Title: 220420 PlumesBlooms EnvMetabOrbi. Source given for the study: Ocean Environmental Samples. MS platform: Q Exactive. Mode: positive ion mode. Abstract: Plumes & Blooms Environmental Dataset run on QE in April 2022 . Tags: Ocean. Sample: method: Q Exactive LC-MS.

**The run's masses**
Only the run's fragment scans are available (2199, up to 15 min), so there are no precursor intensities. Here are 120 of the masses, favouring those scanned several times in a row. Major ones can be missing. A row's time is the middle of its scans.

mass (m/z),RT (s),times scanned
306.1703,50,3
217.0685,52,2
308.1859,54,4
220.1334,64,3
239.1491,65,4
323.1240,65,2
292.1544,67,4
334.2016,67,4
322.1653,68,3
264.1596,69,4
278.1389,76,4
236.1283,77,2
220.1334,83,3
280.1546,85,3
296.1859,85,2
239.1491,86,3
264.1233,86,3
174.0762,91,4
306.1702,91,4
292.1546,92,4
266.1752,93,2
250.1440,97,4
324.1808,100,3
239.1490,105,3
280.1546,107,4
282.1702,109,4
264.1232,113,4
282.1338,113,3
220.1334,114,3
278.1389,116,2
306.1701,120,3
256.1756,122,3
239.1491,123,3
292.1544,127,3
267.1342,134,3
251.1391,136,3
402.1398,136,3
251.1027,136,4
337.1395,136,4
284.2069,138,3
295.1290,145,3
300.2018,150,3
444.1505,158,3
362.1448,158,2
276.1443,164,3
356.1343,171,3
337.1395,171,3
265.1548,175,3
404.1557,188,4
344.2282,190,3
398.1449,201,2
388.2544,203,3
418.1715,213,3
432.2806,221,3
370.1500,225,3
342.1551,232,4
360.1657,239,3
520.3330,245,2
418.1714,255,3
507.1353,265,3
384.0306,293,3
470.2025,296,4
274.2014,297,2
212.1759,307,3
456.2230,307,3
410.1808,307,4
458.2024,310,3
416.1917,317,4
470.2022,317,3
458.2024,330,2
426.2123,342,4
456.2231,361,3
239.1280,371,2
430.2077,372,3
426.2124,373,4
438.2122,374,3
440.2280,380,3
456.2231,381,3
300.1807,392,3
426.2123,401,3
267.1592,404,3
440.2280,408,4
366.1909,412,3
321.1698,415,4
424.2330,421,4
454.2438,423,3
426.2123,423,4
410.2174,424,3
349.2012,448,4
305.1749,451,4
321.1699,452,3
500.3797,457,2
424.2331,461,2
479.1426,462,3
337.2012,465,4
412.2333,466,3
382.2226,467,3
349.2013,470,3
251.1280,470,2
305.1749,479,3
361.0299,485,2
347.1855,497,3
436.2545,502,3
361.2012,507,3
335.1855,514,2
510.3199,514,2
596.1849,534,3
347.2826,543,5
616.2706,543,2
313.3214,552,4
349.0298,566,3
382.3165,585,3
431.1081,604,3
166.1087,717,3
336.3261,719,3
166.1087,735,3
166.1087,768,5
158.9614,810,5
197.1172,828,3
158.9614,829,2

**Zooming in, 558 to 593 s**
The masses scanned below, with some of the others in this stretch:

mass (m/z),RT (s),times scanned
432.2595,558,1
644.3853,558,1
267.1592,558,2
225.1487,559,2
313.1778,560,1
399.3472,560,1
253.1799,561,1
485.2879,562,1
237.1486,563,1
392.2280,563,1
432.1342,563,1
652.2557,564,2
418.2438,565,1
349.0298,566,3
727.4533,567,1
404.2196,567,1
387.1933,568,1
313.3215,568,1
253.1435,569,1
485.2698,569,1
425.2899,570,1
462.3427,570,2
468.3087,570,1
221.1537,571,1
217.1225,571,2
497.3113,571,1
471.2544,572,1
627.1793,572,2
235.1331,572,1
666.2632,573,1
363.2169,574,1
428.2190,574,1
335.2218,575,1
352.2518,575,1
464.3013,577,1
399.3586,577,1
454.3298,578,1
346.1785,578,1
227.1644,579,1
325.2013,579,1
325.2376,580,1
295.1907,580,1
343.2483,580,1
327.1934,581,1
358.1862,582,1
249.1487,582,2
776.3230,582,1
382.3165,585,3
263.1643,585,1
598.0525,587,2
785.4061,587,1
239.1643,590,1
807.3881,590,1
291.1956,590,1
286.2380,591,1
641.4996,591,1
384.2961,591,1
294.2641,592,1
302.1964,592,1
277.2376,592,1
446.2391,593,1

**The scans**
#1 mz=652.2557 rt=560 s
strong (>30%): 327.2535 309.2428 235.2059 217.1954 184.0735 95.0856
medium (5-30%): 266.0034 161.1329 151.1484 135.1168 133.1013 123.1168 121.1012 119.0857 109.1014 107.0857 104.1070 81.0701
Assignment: Low-mass fragments fit 161.1329 C12H17+, 151.1484 C11H19+, 135.1168 C10H15+, 133.1013 C10H13+, 123.1168 C9H15+, 121.1012 C9H13+, 119.0857 C9H11+, 109.1014 C8H13+, 107.0857 C8H11+, 104.1070 C5H14NO+, 95.0856 C7H11+, 81.0701 C6H9+. Ranked ion formulas (unconfirmed): C26H42N3O16+, score 0.23.

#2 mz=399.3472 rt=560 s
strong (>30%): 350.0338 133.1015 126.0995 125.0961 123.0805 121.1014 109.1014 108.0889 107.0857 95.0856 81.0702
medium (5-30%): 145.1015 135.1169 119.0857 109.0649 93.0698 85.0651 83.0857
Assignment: Tentative composition C24H47O4+.
Annotated peaks: 81.0702 C6H9+ | 83.0857 C6H11+ | 85.0651 C5H9O+ | 93.0698 C7H9+ | 95.0856 C7H11+ | 107.0857 C8H11+ | 109.0649 C7H9O+ | 109.1014 C8H13+ | 119.0857 C9H11+ | 121.1014 C9H13+ | 123.0805 C8H11O+ | 125.0961 C8H13O+ | 133.1015 C10H13+ | 135.1169 C10H15+ | 145.1015 C11H13+

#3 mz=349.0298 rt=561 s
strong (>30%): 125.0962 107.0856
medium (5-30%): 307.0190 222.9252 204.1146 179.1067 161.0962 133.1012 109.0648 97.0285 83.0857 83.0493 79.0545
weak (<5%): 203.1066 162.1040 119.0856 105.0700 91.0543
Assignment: Low-mass fragments fit 133.1012 C10H13+, 125.0962 C8H13O+, 109.0648 C7H9O+, 107.0856 C8H11+, 97.0285 C5H5O2+, 83.0857 C6H11+, 83.0493 C5H7O+, 79.0545 C6H7+. Ranked ion formulas (unconfirmed): C14H14BrN4O2+, score 0.37; C17H14ClO4S+, score 0.09.

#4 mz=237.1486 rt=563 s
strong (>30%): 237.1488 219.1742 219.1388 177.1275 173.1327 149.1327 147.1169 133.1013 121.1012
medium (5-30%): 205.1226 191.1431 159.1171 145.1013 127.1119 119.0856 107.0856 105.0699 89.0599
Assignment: Likely formula C14H20O3 ([M+H]+, ion C14H21O3+).
Annotated peaks: 105.0699 C8H9+ | 107.0856 C8H11+ | 119.0856 C9H11+ | 121.1012 C9H13+ | 127.1119 C8H15O+ | 133.1013 C10H13+ | 145.1013 C11H13+ | 147.1169 C11H15+ | 149.1327 C11H17+ | 159.1171 C12H15+ | 173.1327 C13H17+ | 177.1275 C12H17O+ | 191.1431 C13H19O+ | 205.1226 C13H17O2+ | 219.1388 C14H19O2+ | 237.1488 precursor

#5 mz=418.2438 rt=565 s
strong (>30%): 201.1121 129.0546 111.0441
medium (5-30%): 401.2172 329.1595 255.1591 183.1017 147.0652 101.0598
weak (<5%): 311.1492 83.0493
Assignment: C20H32O8, [M+NH4]+: (AA-BD)2 cylic or an isomer (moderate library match). C1CCCOC(=O)CCCCC(=O)OCCCCOC(=O)CCCCC(=O)O1.
Annotated peaks: 83.0493 C5H7O+ | 101.0598 C5H9O2+ | 111.0441 C6H7O2+ | 129.0546 C6H9O3+ | 147.0652 C6H11O4+ | 183.1017 C10H15O3+ | 201.1121 C10H17O4+ | 255.1591 C14H23O4+ | 401.2172 C20H33O8+

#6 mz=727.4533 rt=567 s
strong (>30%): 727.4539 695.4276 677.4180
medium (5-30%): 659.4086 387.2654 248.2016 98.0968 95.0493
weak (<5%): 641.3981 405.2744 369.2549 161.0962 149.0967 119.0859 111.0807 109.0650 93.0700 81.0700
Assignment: Precursor loses CH4O to 695.4276. Low-mass fragments fit 98.0968 C6H12N+, 95.0493 C6H7O+.

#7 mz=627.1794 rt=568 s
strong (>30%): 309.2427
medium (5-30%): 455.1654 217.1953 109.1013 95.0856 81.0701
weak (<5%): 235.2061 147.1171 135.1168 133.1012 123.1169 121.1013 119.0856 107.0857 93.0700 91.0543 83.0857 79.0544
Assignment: Low-mass fragments fit 109.1013 C8H13+, 95.0856 C7H11+, 81.0701 C6H9+.

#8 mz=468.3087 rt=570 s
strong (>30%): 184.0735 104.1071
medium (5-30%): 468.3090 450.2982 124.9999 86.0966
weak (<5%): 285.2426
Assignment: Level 3: LPC 14:0 | C22H46NO7P | [M+H]+.
Annotated peaks: 86.0966 C5H12N+ | 104.1071 C5H14NO+ | 124.9999 C2H6O4P+ | 184.0735 C5H15NO4P+ | 450.2982 C22H45NO6P+ | 468.3090 precursor

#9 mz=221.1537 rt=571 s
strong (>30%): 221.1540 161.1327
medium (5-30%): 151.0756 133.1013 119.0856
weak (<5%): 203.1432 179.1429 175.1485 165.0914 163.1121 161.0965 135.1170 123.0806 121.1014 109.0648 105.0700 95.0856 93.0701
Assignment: The ion is C14H21O2+.
Annotated peaks: 93.0701 C7H9+ | 95.0856 C7H11+ | 105.0700 C8H9+ | 109.0648 C7H9O+ | 119.0856 C9H11+ | 121.1014 C9H13+ | 123.0806 C8H11O+ | 133.1013 C10H13+ | 135.1170 C10H15+ | 151.0756 C9H11O2+ | 161.0965 C11H13O+ | 161.1327 C12H17+ | 163.1121 C11H15O+ | 165.0914 C10H13O2+ | 175.1485 C13H19+ | 179.1429 C12H19O+ | 203.1432 C14H19O+ | 221.1540 precursor

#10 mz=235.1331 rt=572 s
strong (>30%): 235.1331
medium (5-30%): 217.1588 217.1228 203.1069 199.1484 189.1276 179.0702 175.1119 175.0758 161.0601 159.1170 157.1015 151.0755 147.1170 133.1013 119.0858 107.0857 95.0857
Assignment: The ion is C14H19O3+.
Annotated peaks: 95.0857 C7H11+ | 107.0857 C8H11+ | 119.0858 C9H11+ | 133.1013 C10H13+ | 147.1170 C11H15+ | 151.0755 C9H11O2+ | 157.1015 C12H13+ | 159.1170 C12H15+ | 161.0601 C10H9O2+ | 175.0758 C11H11O2+ | 175.1119 C12H15O+ | 179.0702 C10H11O3+ | 189.1276 C13H17O+ | 203.1069 C13H15O2+ | 217.1228 C14H17O2+ | 235.1331 precursor

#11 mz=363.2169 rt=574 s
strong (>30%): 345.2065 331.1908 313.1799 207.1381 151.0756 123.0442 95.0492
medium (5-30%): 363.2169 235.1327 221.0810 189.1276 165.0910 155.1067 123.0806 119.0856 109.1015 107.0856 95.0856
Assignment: The ion is C21H31O5+.
Annotated peaks: 95.0492 C6H7O+ | 95.0856 C7H11+ | 107.0856 C8H11+ | 109.1015 C8H13+ | 119.0856 C9H11+ | 123.0442 C7H7O2+ | 123.0806 C8H11O+ | 151.0756 C9H11O2+ | 155.1067 C9H15O2+ | 165.0910 C10H13O2+ | 189.1276 C13H17O+ | 207.1381 C13H19O2+ | 221.0810 C12H13O4+ | 235.1327 C14H19O3+ | 313.1799 C20H25O3+ | 331.1908 C20H27O4+ | 345.2065 C21H29O4+ | 363.2169 precursor

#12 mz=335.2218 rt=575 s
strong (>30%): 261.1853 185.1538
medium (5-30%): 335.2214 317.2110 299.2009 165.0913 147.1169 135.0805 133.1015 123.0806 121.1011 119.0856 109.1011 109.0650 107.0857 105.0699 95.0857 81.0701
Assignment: Likely formula C20H30O4 ([M+H]+, ion C20H31O4+).
Annotated peaks: 81.0701 C6H9+ | 95.0857 C7H11+ | 105.0699 C8H9+ | 107.0857 C8H11+ | 109.0650 C7H9O+ | 109.1011 C8H13+ | 119.0856 C9H11+ | 121.1011 C9H13+ | 123.0806 C8H11O+ | 133.1015 C10H13+ | 135.0805 C9H11O+ | 147.1169 C11H15+ | 165.0913 C10H13O2+ | 185.1538 C11H21O2+ | 261.1853 C17H25O2+ | 299.2009 C20H27O2+ | 317.2110 C20H29O3+ | 335.2214 precursor

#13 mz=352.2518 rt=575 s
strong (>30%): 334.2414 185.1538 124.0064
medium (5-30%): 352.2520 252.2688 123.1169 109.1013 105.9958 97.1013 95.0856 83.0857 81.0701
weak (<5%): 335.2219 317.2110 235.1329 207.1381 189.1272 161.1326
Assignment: Likely formula C17H37NO4S ([M+H]+, ion C17H38NO4S+). Likely class: Organic sulfonic acids and derivatives.
Annotated peaks: 81.0701 C6H9+ | 83.0857 C6H11+ | 95.0856 C7H11+ | 97.1013 C7H13+ | 105.9958 C2H4NO2S+ | 109.1013 C8H13+ | 123.1169 C9H15+ | 124.0064 C2H6NO3S+ | 185.1538 C11H21O2+ | 252.2688 C17H34N+ | 334.2414 C17H36NO3S+ | 352.2520 precursor

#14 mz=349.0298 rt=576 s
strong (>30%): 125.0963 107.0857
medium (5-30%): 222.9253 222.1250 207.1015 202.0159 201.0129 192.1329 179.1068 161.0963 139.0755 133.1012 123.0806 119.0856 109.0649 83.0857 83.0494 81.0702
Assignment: Low-mass fragments fit 139.0755 C8H11O2+, 133.1012 C10H13+, 125.0963 C8H13O+, 123.0806 C8H11O+, 119.0856 C9H11+, 109.0649 C7H9O+, 107.0857 C8H11+, 83.0857 C6H11+, 83.0494 C5H7O+, 81.0702 C6H9+. Ranked ion formulas (unconfirmed): C14H14BrN4O2+, score 0.21.

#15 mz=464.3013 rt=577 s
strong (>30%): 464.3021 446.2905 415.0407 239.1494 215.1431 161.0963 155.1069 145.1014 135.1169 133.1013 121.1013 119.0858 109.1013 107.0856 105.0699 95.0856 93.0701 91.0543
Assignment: The ion is C26H42NO6+.
Annotated peaks: 91.0543 C7H7+ | 93.0701 C7H9+ | 95.0856 C7H11+ | 105.0699 C8H9+ | 107.0856 C8H11+ | 109.1013 C8H13+ | 119.0858 C9H11+ | 121.1013 C9H13+ | 133.1013 C10H13+ | 135.1169 C10H15+ | 145.1014 C11H13+ | 155.1069 C9H15O2+ | 161.0963 C11H13O+ | 215.1431 C15H19O+ | 239.1494 C10H23O6+ | 446.2905 C26H40NO5+ | 464.3021 precursor

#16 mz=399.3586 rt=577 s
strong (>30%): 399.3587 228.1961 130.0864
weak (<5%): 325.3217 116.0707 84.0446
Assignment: Likely formula C23H46N2O3 ([M+H]+, ion C23H47N2O3+). Likely class: Carboxylic acids and derivatives.
Annotated peaks: 130.0864 C6H12NO2+ | 228.1961 C13H26NO2+ | 399.3587 precursor

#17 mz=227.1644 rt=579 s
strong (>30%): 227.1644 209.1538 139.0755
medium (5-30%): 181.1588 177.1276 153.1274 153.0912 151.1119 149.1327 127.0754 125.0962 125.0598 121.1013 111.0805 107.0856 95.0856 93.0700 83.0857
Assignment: The ion is C13H23O3+.
Annotated peaks: 83.0857 C6H11+ | 93.0700 C7H9+ | 95.0856 C7H11+ | 107.0856 C8H11+ | 111.0805 C7H11O+ | 121.1013 C9H13+ | 125.0598 C7H9O2+ | 125.0962 C8H13O+ | 127.0754 C7H11O2+ | 139.0755 C8H11O2+ | 149.1327 C11H17+ | 151.1119 C10H15O+ | 153.0912 C9H13O2+ | 153.1274 C10H17O+ | 177.1276 C12H17O+ | 181.1588 C12H21O+ | 209.1538 C13H21O2+ | 227.1644 precursor

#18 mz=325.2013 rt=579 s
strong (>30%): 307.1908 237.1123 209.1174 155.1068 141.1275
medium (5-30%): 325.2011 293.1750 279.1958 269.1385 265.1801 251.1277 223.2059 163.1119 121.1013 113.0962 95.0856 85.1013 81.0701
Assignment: The ion is C18H29O5+.
Annotated peaks: 81.0701 C6H9+ | 85.1013 C6H13+ | 95.0856 C7H11+ | 113.0962 C7H13O+ | 121.1013 C9H13+ | 141.1275 C9H17O+ | 155.1068 C9H15O2+ | 163.1119 C11H15O+ | 209.1174 C12H17O3+ | 223.2059 C15H27O+ | 237.1123 C13H17O4+ | 251.1277 C14H19O4+ | 265.1801 C16H25O3+ | 269.1385 C14H21O5+ | 279.1958 C17H27O3+ | 293.1750 C17H25O4+ | 307.1908 C18H27O4+ | 325.2011 precursor

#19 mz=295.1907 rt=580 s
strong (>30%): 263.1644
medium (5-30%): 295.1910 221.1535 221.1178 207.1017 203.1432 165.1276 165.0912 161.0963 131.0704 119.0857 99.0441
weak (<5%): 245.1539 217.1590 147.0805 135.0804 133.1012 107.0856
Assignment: Likely formula C17H26O4 ([M+H]+, ion C17H27O4+).
Annotated peaks: 99.0441 C5H7O2+ | 119.0857 C9H11+ | 131.0704 C6H11O3+ | 133.1012 C10H13+ | 147.0805 C10H11O+ | 161.0963 C11H13O+ | 165.0912 C10H13O2+ | 165.1276 C11H17O+ | 203.1432 C14H19O+ | 207.1017 C12H15O3+ | 217.1590 C15H21O+ | 221.1178 C13H17O3+ | 221.1535 C14H21O2+ | 245.1539 C16H21O2+ | 263.1644 C16H23O3+ | 295.1910 precursor

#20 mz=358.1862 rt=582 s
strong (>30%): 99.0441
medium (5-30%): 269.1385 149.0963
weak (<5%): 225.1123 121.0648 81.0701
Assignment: The ion is C17H28NO7+. Likely class: Carboxylic acids and derivatives.
Annotated peaks: 99.0441 C5H7O2+ | 149.0963 C10H13O+ | 225.1123 C12H17O4+ | 269.1385 C14H21O5+

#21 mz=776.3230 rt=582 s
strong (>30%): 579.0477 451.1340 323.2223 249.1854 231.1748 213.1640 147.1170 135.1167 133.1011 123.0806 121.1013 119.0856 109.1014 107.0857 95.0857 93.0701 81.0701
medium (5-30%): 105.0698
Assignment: Low-mass fragments fit 147.1170 C11H15+, 135.1167 C10H15+, 133.1011 C10H13+, 123.0806 C8H11O+, 121.1013 C9H13+, 119.0856 C9H11+, 109.1014 C8H13+, 107.0857 C8H11+, 105.0698 C8H9+, 95.0857 C7H11+, 93.0701 C7H9+, 81.0701 C6H9+.

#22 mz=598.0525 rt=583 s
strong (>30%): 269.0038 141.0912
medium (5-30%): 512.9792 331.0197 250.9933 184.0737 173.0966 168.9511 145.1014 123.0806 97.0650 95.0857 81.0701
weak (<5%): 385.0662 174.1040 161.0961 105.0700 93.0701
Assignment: Low-mass fragments fit 145.1014 C11H13+, 141.0912 C8H13O2+, 123.0806 C8H11O+, 97.0650 C6H9O+, 95.0857 C7H11+, 81.0701 C6H9+.

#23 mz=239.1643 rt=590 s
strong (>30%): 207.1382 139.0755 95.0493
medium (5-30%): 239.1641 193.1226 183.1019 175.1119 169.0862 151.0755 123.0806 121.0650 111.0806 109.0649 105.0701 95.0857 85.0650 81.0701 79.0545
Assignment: The ion is C14H23O3+.
Annotated peaks: 79.0545 C6H7+ | 81.0701 C6H9+ | 85.0650 C5H9O+ | 95.0493 C6H7O+ | 95.0857 C7H11+ | 105.0701 C8H9+ | 109.0649 C7H9O+ | 111.0806 C7H11O+ | 121.0650 C8H9O+ | 123.0806 C8H11O+ | 139.0755 C8H11O2+ | 151.0755 C9H11O2+ | 169.0862 C9H13O3+ | 175.1119 C12H15O+ | 183.1019 C10H15O3+ | 193.1226 C12H17O2+ | 207.1382 C13H19O2+ | 239.1641 precursor

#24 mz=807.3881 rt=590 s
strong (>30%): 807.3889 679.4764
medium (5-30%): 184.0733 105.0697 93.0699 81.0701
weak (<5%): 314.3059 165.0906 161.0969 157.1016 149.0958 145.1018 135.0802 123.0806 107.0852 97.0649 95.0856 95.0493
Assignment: Low-mass fragments fit 105.0697 C8H9+, 93.0699 C7H9+, 81.0701 C6H9+.

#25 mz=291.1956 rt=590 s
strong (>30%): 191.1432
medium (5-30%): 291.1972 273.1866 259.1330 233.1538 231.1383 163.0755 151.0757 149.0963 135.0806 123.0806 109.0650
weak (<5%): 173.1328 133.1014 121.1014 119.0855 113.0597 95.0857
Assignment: The ion is C18H27O3+.
Annotated peaks: 109.0650 C7H9O+ | 113.0597 C6H9O2+ | 119.0855 C9H11+ | 121.1014 C9H13+ | 123.0806 C8H11O+ | 133.1014 C10H13+ | 135.0806 C9H11O+ | 149.0963 C10H13O+ | 151.0757 C9H11O2+ | 163.0755 C10H11O2+ | 173.1328 C13H17+ | 191.1432 C13H19O+ | 231.1383 C15H19O2+ | 233.1538 C15H21O2+ | 291.1972 precursor

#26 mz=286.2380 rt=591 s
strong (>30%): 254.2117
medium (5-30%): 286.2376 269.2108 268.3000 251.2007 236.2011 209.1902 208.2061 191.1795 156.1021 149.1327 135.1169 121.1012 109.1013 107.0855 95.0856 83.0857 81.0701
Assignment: The ion is C16H32NO3+.
Annotated peaks: 81.0701 C6H9+ | 83.0857 C6H11+ | 95.0856 C7H11+ | 107.0855 C8H11+ | 109.1013 C8H13+ | 121.1012 C9H13+ | 135.1169 C10H15+ | 149.1327 C11H17+ | 156.1021 C8H14NO2+ | 191.1795 C14H23+ | 208.2061 C14H26N+ | 209.1902 C14H25O+ | 236.2011 C15H26NO+ | 251.2007 C16H27O2+ | 254.2117 C15H28NO2+ | 269.2108 C16H29O3+ | 286.2376 precursor

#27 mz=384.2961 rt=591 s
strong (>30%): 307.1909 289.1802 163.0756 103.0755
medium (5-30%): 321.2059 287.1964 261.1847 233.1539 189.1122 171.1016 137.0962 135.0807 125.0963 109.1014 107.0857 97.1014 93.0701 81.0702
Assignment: Low-mass fragments fit 171.1016 C9H15O3+, 137.0962 C9H13O+, 135.0807 C9H11O+, 125.0963 C8H13O+, 109.1014 C8H13+, 107.0857 C8H11+, 103.0755 C5H11O2+, 97.1014 C7H13+, 93.0701 C7H9+, 81.0702 C6H9+.

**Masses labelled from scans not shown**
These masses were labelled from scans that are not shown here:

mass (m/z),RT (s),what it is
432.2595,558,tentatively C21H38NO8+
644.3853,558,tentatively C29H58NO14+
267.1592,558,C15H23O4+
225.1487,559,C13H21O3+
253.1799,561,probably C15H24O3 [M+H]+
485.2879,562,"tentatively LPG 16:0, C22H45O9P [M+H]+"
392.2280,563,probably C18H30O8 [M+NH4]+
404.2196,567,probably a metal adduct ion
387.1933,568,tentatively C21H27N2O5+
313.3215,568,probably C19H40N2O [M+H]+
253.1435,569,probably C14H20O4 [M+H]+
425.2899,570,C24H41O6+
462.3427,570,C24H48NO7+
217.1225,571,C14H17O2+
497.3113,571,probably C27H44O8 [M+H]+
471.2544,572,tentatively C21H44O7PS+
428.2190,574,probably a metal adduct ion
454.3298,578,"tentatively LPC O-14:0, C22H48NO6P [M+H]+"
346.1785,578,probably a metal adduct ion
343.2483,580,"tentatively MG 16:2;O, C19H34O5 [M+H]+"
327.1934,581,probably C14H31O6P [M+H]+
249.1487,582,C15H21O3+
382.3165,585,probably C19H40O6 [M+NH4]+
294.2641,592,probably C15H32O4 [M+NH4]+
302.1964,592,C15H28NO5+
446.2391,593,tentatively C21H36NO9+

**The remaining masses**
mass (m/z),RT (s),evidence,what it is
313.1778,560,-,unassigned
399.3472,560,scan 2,tentatively C24H47O4+
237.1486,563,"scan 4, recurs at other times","probably C14H20O3 [M+H]+ (perhaps background, or a peak's tail)"
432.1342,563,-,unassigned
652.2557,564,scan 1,unassigned
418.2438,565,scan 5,"tentatively (AA-BD)2 cylic or an isomer, C20H32O8 [M+NH4]+, usually a lab contaminant"
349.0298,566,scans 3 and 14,unassigned
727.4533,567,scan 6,unassigned
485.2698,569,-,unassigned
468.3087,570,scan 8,"LPC 14:0, C22H46NO7P [M+H]+"
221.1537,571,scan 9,C14H21O2+
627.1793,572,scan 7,unassigned
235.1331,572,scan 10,C14H19O3+
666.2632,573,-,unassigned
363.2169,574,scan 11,C21H31O5+
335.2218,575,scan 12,probably C20H30O4 [M+H]+
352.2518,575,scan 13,probably C17H37NO4S [M+H]+
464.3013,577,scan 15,C26H42NO6+
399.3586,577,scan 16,probably C23H46N2O3 [M+H]+
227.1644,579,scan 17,C13H23O3+
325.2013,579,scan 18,C18H29O5+
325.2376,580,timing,probably [M+H-H2O]+ of the molecule that gives 343.2483 (tentatively MG 16:2;O)
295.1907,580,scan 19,probably C17H26O4 [M+H]+
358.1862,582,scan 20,C17H28NO7+
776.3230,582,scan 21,unassigned
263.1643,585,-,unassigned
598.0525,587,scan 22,unassigned
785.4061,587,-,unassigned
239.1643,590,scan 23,C14H23O3+
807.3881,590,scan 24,unassigned
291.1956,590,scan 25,C18H27O3+
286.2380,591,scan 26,C16H32NO3+
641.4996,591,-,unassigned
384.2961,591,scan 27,unassigned
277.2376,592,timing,probably [M+H]+ of the molecule that gives 294.2641 (C15H32O4)

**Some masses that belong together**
- At 580 s, 2 masses probably come from one molecule, tentatively MG 16:2;O (C19H34O5): 343.2483 [M+H]+ and 325.2376 [M+H-H2O]+.
- At 592 s, 2 masses probably come from one molecule, C15H32O4: 294.2641 [M+NH4]+ and 277.2376 [M+H]+.